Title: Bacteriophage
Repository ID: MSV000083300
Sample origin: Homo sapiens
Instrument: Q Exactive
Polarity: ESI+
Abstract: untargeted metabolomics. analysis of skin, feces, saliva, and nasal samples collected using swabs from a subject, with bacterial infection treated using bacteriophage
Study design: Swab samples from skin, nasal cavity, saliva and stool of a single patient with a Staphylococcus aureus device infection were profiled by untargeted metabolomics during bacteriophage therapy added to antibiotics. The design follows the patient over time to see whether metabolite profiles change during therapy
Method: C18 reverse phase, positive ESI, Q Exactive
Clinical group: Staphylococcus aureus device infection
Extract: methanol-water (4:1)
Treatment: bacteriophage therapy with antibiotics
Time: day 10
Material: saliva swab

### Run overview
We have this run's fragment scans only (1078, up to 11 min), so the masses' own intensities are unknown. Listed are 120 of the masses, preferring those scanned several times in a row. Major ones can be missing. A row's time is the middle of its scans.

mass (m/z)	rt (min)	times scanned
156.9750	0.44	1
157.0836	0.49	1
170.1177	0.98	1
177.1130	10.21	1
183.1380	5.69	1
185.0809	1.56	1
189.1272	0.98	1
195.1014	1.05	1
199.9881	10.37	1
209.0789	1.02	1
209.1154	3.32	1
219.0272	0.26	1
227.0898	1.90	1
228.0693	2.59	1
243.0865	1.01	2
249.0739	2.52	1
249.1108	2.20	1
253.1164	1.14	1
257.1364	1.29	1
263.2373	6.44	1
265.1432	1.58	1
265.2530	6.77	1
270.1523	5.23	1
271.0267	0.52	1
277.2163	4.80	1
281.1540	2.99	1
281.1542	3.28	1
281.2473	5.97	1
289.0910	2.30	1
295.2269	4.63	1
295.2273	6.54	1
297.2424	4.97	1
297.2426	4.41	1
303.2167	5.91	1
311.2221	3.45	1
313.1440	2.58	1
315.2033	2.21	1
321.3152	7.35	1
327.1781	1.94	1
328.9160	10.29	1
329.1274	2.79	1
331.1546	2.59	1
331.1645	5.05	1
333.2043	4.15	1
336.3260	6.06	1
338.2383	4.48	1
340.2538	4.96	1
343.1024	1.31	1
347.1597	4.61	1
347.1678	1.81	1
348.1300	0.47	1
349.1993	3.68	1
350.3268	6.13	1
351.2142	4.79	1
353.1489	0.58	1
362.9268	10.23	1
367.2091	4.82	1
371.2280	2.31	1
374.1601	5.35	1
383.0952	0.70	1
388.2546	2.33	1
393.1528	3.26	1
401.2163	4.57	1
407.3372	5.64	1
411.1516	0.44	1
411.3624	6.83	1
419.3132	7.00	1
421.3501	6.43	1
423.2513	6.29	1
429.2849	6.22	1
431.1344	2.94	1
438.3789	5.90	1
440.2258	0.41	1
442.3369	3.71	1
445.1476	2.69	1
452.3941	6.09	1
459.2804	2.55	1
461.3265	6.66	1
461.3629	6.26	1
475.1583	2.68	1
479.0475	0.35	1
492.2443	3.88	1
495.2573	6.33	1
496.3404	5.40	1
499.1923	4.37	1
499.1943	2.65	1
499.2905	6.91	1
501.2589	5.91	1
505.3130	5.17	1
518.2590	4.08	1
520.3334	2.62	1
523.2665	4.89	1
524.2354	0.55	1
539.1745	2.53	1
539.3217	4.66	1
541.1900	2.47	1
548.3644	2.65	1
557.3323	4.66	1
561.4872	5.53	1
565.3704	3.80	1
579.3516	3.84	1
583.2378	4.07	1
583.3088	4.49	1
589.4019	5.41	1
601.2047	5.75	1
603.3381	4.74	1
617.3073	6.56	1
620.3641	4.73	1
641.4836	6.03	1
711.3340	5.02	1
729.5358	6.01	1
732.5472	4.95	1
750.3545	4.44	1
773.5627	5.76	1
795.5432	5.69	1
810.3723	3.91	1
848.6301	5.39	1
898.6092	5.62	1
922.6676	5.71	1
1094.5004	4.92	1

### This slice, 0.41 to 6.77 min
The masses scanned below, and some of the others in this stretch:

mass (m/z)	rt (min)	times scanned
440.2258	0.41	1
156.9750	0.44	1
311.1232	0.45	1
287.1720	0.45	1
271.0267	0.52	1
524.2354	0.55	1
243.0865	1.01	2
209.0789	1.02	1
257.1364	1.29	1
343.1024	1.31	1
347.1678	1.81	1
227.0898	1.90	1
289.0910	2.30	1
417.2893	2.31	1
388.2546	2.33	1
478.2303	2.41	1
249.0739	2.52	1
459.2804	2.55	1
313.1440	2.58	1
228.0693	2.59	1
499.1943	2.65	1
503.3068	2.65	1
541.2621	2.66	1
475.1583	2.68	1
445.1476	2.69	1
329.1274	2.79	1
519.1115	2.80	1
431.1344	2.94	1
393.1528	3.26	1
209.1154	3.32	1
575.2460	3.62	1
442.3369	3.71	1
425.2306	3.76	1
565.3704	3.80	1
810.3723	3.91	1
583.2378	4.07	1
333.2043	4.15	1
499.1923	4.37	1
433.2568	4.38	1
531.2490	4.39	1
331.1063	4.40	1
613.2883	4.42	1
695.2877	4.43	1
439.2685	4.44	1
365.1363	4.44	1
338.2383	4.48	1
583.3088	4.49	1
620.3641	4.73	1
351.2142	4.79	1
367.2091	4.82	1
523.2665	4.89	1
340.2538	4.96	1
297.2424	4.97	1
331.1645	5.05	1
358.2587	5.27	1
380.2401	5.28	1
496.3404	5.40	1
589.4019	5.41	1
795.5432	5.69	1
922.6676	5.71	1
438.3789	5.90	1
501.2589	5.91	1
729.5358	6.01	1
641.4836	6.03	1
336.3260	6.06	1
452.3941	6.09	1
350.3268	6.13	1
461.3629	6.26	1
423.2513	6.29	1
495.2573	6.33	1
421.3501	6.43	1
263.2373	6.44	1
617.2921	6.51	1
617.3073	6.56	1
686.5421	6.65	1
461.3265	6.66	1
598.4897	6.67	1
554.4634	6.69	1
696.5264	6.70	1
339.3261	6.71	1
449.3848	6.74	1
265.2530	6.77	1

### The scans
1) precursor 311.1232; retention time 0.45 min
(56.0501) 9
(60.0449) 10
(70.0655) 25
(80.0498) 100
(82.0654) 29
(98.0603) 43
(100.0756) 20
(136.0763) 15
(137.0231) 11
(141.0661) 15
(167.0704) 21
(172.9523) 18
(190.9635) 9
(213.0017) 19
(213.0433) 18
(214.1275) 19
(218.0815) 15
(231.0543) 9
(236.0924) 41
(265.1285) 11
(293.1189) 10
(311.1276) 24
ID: Fragment formulas: 236.0924 C12H14NO4+, 167.0704 C9H11O3+, 98.0603 C5H8NO+, 82.0654 C5H8N+, 80.0498 C5H6N+, 70.0655 C4H8N+. Best ion formula, uncertain: C14H19N2O6+.

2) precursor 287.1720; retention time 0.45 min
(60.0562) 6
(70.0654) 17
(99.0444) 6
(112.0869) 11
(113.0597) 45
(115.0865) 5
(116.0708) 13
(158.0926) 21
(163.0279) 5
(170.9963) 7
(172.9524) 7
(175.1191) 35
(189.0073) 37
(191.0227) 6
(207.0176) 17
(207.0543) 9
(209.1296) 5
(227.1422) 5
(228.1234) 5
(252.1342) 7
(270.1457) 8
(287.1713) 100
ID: Assigned product ions: 175.1191 C6H15N4O2+, 158.0926 C6H12N3O2+, 113.0597 C6H9O2+, 70.0654 C4H8N+. C12H23N4O4+; most likely C12H22N4O4 as [M+H]+. No structure assigned. Class: Carboxylic acids and derivatives.
Chance of each structure for C12H22N4O4 [M+H]+:
- CC(=O)CCCC(=O)NC(CCCNC(=N)N)C(=O)O (in silico) (12%)
- other (88%)

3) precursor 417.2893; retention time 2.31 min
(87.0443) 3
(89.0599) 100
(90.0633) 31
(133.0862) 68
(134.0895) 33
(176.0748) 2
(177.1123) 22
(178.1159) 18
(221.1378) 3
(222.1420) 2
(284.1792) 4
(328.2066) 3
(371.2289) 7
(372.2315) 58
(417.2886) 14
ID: C18H42NO9+; most likely C18H38O9 as [M+NH4]+. No structure assigned. Class: Organooxygen compounds. The selected precursor is its M+1 isotope peak.

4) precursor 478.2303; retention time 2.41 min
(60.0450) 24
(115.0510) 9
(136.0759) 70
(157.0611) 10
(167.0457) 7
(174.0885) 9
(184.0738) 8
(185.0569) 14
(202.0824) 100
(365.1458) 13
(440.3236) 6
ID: By mass alone: 157.0611 C6H9N2O3+, 136.0759 C8H10NO+, 60.0450 C2H6NO+. Commonly read as 136.0759 (tyrosine immonium), though other structures fit.

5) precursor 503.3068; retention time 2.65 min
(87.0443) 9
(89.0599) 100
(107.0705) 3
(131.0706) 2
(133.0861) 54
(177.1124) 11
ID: Assigned ions: 177.1124 C8H17O4+, 133.0861 C6H13O3+, 131.0706 C6H11O3+, 107.0705 C4H11O3+, 89.0599 C4H9O2+, 87.0443 C4H7O2+. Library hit: undecaethylene glycol; C22H46O12; [M+H]+; OCCOCCOCCOCCOCCOCCOCCOCCOCCOCCOCCO. Belongs to Organooxygen compounds.

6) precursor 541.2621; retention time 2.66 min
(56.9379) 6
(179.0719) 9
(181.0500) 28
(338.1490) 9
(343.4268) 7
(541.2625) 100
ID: Elutes with scan 5, and the two masses fit one molecule, C22H46O12, as [M+H]+ there and [M+K]+ here. So this ion is probably C22H46KO12+.

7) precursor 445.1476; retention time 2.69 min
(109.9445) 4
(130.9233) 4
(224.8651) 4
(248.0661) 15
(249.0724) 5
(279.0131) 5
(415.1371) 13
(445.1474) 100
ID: Assigned product ions: 415.1371 C20H24NaO8+, 279.0131 C12H7O8+. The ion is C21H26NaO9+.

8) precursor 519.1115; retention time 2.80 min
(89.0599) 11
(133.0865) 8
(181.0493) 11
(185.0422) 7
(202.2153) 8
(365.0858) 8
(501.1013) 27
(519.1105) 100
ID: Assigned product ions: 501.1013 C22H22NaO12+, 185.0422 C6H10NaO5+, 181.0493 C9H9O4+, 133.0865 C6H13O3+, 89.0599 C4H9O2+. Best ion formula, uncertain: C22H24NaO13+.
Chance of each structure for C22H24O13 [M+Na]+:
- COc1cc(C(=O)OCC2OC(Oc3ccc(O)c(C(=O)O)c3)C(O)C(O)C2O)cc(OC)c1O (17%)
- other (83%)

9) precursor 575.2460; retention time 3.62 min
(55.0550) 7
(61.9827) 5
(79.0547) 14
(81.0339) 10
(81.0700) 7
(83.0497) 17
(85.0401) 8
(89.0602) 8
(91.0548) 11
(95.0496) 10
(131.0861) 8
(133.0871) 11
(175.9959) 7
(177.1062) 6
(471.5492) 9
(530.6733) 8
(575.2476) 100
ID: C28H40NaO11+; most likely C28H40O11 as [M+Na]+. No structure assigned. This ion alone may not settle the call.

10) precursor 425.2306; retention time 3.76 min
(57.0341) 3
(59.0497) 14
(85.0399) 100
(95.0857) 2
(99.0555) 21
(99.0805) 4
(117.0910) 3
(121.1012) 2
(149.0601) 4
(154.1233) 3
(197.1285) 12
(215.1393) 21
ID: By mass alone: 99.0555 C4H7N2O+, 85.0399 C3H5N2O+, 59.0497 C3H7O+.

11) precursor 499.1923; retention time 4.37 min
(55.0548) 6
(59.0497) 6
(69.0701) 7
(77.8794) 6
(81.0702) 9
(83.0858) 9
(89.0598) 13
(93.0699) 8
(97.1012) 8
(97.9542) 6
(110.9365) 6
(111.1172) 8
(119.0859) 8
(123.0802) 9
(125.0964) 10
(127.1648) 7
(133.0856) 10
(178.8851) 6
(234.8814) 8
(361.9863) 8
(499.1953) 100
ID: Best ion formula, uncertain: C25H32NaO9+. This scan alone may not settle the call.

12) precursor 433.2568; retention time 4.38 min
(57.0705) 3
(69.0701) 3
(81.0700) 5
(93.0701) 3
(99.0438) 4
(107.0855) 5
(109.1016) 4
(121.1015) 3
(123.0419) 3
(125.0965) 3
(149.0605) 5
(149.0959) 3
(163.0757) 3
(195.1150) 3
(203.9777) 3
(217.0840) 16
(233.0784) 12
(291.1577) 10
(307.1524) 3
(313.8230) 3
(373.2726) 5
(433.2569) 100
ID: Best ion formula, uncertain: C23H38NaO6+. This scan alone may not settle the call.

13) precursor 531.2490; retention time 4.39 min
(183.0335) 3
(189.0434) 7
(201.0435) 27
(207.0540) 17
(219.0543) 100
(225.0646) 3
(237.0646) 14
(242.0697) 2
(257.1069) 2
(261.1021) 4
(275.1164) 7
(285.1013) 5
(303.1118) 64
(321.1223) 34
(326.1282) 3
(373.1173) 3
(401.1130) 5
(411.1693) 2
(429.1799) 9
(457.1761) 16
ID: Ranked ion formulas (unconfirmed): C23H39N4O8S+, score 0.11.

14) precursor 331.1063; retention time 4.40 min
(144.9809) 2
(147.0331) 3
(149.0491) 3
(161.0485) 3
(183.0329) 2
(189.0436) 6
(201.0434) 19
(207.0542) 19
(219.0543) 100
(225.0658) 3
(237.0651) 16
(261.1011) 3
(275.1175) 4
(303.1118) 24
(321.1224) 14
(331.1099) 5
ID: Reads as metal adduct ion.

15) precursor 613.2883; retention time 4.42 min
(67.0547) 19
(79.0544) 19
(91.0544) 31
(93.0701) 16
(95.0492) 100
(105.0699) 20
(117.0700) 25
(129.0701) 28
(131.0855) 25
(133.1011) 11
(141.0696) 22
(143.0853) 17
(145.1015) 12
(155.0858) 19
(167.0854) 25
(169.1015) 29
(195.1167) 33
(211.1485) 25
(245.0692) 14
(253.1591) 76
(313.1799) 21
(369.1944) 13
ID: By mass alone: 169.1015 C13H13+, 131.0855 C10H11+, 129.0701 C10H9+, 95.0492 C6H7O+, 91.0544 C7H7+. Commonly read as 91.0544 (benzyl or tropylium), though other structures fit.

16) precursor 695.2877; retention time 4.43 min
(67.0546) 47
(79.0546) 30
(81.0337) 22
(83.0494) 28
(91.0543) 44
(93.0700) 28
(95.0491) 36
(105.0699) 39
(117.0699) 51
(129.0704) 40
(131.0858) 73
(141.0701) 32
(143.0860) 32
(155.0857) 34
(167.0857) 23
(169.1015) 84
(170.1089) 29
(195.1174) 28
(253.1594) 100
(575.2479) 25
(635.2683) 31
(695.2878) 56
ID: Best ion formula, uncertain: C32H48NaO15+. This ion alone may not settle the call.

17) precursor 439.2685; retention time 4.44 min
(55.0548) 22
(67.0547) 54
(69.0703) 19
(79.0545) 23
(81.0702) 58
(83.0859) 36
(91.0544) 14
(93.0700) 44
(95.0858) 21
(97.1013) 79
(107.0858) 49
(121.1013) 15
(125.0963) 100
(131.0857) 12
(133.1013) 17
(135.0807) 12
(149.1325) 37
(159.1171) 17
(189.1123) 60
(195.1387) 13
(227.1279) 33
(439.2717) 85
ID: Fragments: 125.0963 C8H13O+, 97.1013 C7H13+. Best ion formula, uncertain: C24H39O7+.

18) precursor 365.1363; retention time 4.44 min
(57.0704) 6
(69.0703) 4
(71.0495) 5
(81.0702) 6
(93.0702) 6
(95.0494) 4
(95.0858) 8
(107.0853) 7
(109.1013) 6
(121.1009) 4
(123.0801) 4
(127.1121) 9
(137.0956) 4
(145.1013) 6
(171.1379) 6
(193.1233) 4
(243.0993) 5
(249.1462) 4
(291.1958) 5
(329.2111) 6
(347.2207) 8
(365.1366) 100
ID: Best ion formula, uncertain: C20H22NaO5+. This scan alone may not settle the call.

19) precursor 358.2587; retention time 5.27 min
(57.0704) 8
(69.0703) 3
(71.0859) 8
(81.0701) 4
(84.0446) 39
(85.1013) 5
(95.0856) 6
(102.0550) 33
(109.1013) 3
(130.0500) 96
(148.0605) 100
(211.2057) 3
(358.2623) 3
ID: Fragments: 148.0605 C5H10NO4+, 130.0500 C5H8NO3+, 102.0550 C4H8NO2+, 95.0856 C7H11+, 85.1013 C6H13+, 84.0446 C4H6NO+. Level 2: C19H35NO5 | [M+H]+ | CCCCCCCCCCCCCC(=O)NC(CCC(=O)O)C(=O)O Chain isomers are possible.

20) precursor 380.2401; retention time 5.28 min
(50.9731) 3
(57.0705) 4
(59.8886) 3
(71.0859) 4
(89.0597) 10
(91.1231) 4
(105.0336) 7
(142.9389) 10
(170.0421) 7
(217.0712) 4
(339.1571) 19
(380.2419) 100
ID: Appears at about the same time as scan 19, and the two masses fit one molecule, C19H35NO5, as [M+H]+ there and [M+Na]+ here. That would make the ion C19H35NNaO5+.

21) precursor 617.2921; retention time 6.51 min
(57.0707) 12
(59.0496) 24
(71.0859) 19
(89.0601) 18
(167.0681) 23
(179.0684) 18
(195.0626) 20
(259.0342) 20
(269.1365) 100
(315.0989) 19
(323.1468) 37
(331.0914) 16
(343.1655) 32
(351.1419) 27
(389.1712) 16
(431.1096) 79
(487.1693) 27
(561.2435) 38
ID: By mass alone: 89.0601 C4H9O2+, 71.0859 C5H11+, 59.0496 C3H7O+. Commonly read as 89.0601 (polyethylene glycol unit), though other structures fit.

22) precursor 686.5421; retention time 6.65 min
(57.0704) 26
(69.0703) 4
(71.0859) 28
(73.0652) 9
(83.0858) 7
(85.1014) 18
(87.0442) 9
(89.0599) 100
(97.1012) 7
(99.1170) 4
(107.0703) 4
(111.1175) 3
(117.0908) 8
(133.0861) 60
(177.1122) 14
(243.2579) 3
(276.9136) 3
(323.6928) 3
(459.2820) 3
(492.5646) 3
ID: Fragments: 133.0861 C6H13O3+, 89.0599 C4H9O2+. [M+NH4]+ of C35H72O11; a weak lead is CCCCCCCCCCCCCCCOCCOCCOCCOCCOCCOCCOCCOCCOCCOCCO or something close to it. Class: Organooxygen compounds.
Chance of each structure for C35H72O11 [M+NH4]+:
- CCCCCCCCCCCCCCCOCCOCCOCCOCCOCCOCCOCCOCCOCCOCCO (40%)
- other (60%)

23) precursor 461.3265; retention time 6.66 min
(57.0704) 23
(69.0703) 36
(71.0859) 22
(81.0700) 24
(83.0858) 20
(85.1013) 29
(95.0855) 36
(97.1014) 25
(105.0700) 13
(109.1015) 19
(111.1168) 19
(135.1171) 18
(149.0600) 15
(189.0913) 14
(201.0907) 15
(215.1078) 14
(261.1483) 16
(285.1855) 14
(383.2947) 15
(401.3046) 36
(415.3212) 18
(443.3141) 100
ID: Peaks explained: 401.3046 C26H41O3+, 95.0855 C7H11+, 85.1013 C6H13+, 69.0703 C5H9+. The ion is C28H45O5+.

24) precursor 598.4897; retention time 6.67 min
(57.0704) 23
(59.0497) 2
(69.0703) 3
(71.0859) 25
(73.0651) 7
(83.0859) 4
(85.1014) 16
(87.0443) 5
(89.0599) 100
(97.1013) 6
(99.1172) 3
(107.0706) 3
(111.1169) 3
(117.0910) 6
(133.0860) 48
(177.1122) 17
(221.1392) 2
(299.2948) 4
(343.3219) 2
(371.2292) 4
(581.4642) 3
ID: Assigned product ions: 85.1014 C6H13+, 71.0859 C5H11+, 57.0704 C4H9+. [M+NH4]+ of C31H64O9; a weak lead is CCCCCCCCCCCCCCCOCCOCCOCCOCCOCCOCCOCCOCCO or something close to it. Class: Organooxygen compounds.

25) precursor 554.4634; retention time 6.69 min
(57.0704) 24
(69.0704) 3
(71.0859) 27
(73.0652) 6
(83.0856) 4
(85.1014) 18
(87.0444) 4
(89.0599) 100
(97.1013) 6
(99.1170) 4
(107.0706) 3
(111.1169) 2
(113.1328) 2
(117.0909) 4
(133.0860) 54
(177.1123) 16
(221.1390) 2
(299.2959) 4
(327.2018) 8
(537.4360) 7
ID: Peaks explained: 71.0859 C5H11+, 57.0704 C4H9+. [M+NH4]+ of C29H60O8; a weak lead is CCCCCCCCCCCCCCCOCCOCCOCCOCCOCCOCCOCCO or something close to it. Class: Organooxygen compounds.

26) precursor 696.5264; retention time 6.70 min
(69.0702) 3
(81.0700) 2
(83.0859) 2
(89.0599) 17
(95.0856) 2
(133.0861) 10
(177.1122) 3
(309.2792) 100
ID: Fragment formulas: 309.2792 C20H37O2+, 89.0599 C4H9O2+. [M+NH4]+ of C36H70O11; a weak lead is CCCCCCCCC=CCCCCCCCC(=O)OCCOCCOCCOCCOCCOCCOCCOCCOCCO or something close to it. Class: Fatty Acyls.

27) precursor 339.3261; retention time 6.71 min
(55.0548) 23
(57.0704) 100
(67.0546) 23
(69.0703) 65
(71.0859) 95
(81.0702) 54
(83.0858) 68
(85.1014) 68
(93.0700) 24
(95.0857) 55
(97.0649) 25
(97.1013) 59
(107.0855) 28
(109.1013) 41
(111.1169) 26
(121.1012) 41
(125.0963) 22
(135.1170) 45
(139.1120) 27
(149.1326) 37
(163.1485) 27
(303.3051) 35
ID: Fragments: 97.1013 C7H13+, 85.1014 C6H13+, 83.0858 C6H11+, 71.0859 C5H11+, 69.0703 C5H9+, 57.0704 C4H9+. C22H43O2+; most likely C22H44O3 as [M+H-H2O]+. No structure assigned. Class: Fatty Acyls.

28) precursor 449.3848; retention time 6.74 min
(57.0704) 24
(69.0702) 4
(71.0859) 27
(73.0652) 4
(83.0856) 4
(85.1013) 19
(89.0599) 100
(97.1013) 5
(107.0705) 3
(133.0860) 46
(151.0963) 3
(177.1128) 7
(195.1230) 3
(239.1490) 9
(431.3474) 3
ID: Peaks explained: 239.1490 C10H23O6+, 85.1013 C6H13+, 71.0859 C5H11+, 57.0704 C4H9+. [M+H]+ of C25H52O6; a weak lead is CCCCCCCCCCCCCCCOCCOCCOCCOCCOCCO or something close to it. Class: Organooxygen compounds.

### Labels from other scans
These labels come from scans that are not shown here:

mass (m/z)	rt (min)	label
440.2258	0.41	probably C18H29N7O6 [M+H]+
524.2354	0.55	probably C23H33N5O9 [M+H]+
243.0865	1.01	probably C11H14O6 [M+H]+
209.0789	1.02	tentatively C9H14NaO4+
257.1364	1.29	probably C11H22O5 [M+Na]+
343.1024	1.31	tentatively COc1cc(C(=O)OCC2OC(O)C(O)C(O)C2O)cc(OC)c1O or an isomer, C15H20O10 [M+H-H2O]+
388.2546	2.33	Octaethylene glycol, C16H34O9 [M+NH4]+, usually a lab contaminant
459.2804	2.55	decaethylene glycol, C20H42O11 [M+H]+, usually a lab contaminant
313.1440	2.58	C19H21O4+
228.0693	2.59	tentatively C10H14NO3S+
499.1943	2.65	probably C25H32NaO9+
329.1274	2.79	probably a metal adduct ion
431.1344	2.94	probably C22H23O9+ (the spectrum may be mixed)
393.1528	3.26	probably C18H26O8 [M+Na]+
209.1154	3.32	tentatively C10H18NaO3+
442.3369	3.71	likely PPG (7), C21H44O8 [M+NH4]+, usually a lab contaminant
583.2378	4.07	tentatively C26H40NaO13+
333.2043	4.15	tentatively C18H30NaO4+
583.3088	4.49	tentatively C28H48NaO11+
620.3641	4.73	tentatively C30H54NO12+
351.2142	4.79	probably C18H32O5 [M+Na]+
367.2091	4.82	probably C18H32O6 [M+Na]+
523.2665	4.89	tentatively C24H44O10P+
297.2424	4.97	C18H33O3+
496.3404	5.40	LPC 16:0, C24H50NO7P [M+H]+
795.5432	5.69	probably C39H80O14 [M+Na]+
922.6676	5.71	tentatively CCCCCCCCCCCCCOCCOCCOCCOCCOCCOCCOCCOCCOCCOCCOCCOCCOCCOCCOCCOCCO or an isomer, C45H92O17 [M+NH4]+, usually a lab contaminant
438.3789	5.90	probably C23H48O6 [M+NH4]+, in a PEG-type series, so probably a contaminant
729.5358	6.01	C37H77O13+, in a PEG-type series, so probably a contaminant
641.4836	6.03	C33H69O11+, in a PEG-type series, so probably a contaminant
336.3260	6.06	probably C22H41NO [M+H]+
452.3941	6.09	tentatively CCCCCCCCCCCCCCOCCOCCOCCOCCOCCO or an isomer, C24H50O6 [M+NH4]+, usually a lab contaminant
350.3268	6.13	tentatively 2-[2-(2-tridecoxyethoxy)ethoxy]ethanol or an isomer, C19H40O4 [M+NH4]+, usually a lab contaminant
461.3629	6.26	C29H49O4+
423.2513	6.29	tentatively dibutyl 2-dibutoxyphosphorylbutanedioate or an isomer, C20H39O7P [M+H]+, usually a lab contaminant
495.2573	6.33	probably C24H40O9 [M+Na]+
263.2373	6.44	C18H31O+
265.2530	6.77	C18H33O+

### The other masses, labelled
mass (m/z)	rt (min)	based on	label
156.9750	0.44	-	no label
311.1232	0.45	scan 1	tentatively C14H19N2O6+
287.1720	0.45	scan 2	probably C12H22N4O4 [M+H]+
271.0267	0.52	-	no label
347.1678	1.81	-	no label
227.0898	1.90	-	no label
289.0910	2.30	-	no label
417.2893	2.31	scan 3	perhaps an isotope peak of C18H42NO9+
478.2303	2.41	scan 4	no label
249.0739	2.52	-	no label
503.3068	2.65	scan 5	putatively undecaethylene glycol, C22H46O12 [M+H]+, usually a lab contaminant
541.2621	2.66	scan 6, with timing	probably [M+K]+ of the molecule that gives 503.3068 (putatively undecaethylene glycol), usually a lab contaminant
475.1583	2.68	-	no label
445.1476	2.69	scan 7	C21H26NaO9+
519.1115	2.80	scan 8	tentatively C22H24NaO13+
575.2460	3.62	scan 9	probably C28H40O11 [M+Na]+
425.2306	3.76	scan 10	no label
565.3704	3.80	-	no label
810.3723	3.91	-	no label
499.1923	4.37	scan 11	tentatively C25H32NaO9+
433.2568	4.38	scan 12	tentatively C23H38NaO6+
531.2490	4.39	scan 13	no label
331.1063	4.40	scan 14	probably a metal adduct ion
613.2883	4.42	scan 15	no label
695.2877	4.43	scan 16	tentatively C32H48NaO15+
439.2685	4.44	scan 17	tentatively C24H39O7+
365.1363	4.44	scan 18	tentatively C20H22NaO5+
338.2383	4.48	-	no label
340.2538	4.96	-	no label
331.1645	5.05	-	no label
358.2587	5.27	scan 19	putatively CCCCCCCCCCCCCC(=O)NC(CCC(=O)O)C(=O)O or an isomer, C19H35NO5 [M+H]+
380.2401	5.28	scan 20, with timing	probably [M+Na]+ of the molecule that gives 358.2587 (putatively CCCCCCCCCCCCCC(=O)NC(CCC(=O)O)C(=O)O or an isomer)
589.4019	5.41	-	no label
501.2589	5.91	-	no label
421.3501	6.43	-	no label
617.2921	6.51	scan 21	no label
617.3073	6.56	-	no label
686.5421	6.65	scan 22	tentatively CCCCCCCCCCCCCCCOCCOCCOCCOCCOCCOCCOCCOCCOCCOCCO or an isomer, C35H72O11 [M+NH4]+, usually a lab contaminant
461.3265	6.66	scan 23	C28H45O5+
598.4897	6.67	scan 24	tentatively CCCCCCCCCCCCCCCOCCOCCOCCOCCOCCOCCOCCOCCO or an isomer, C31H64O9 [M+NH4]+, usually a lab contaminant
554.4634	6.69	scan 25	tentatively CCCCCCCCCCCCCCCOCCOCCOCCOCCOCCOCCOCCO or an isomer, C29H60O8 [M+NH4]+, usually a lab contaminant
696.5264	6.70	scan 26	tentatively CCCCCCCCC=CCCCCCCCC(=O)OCCOCCOCCOCCOCCOCCOCCOCCOCCO or an isomer, C36H70O11 [M+NH4]+, usually a lab contaminant
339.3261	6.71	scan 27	probably C22H44O3 [M+H-H2O]+
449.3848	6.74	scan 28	tentatively CCCCCCCCCCCCCCCOCCOCCOCCOCCOCCO or an isomer, C25H52O6 [M+H]+, usually a lab contaminant

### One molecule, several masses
- At 2.65 min, 2 masses probably come from one molecule, putatively undecaethylene glycol (C22H46O12), usually a lab contaminant: 503.3068 [M+H]+ and 541.2621 [M+K]+.
- At 5.27 min, 2 masses probably come from one molecule, putatively CCCCCCCCCCCCCC(=O)NC(CCC(=O)O)C(=O)O or an isomer (C19H35NO5): 358.2587 [M+H]+ and 380.2401 [M+Na]+.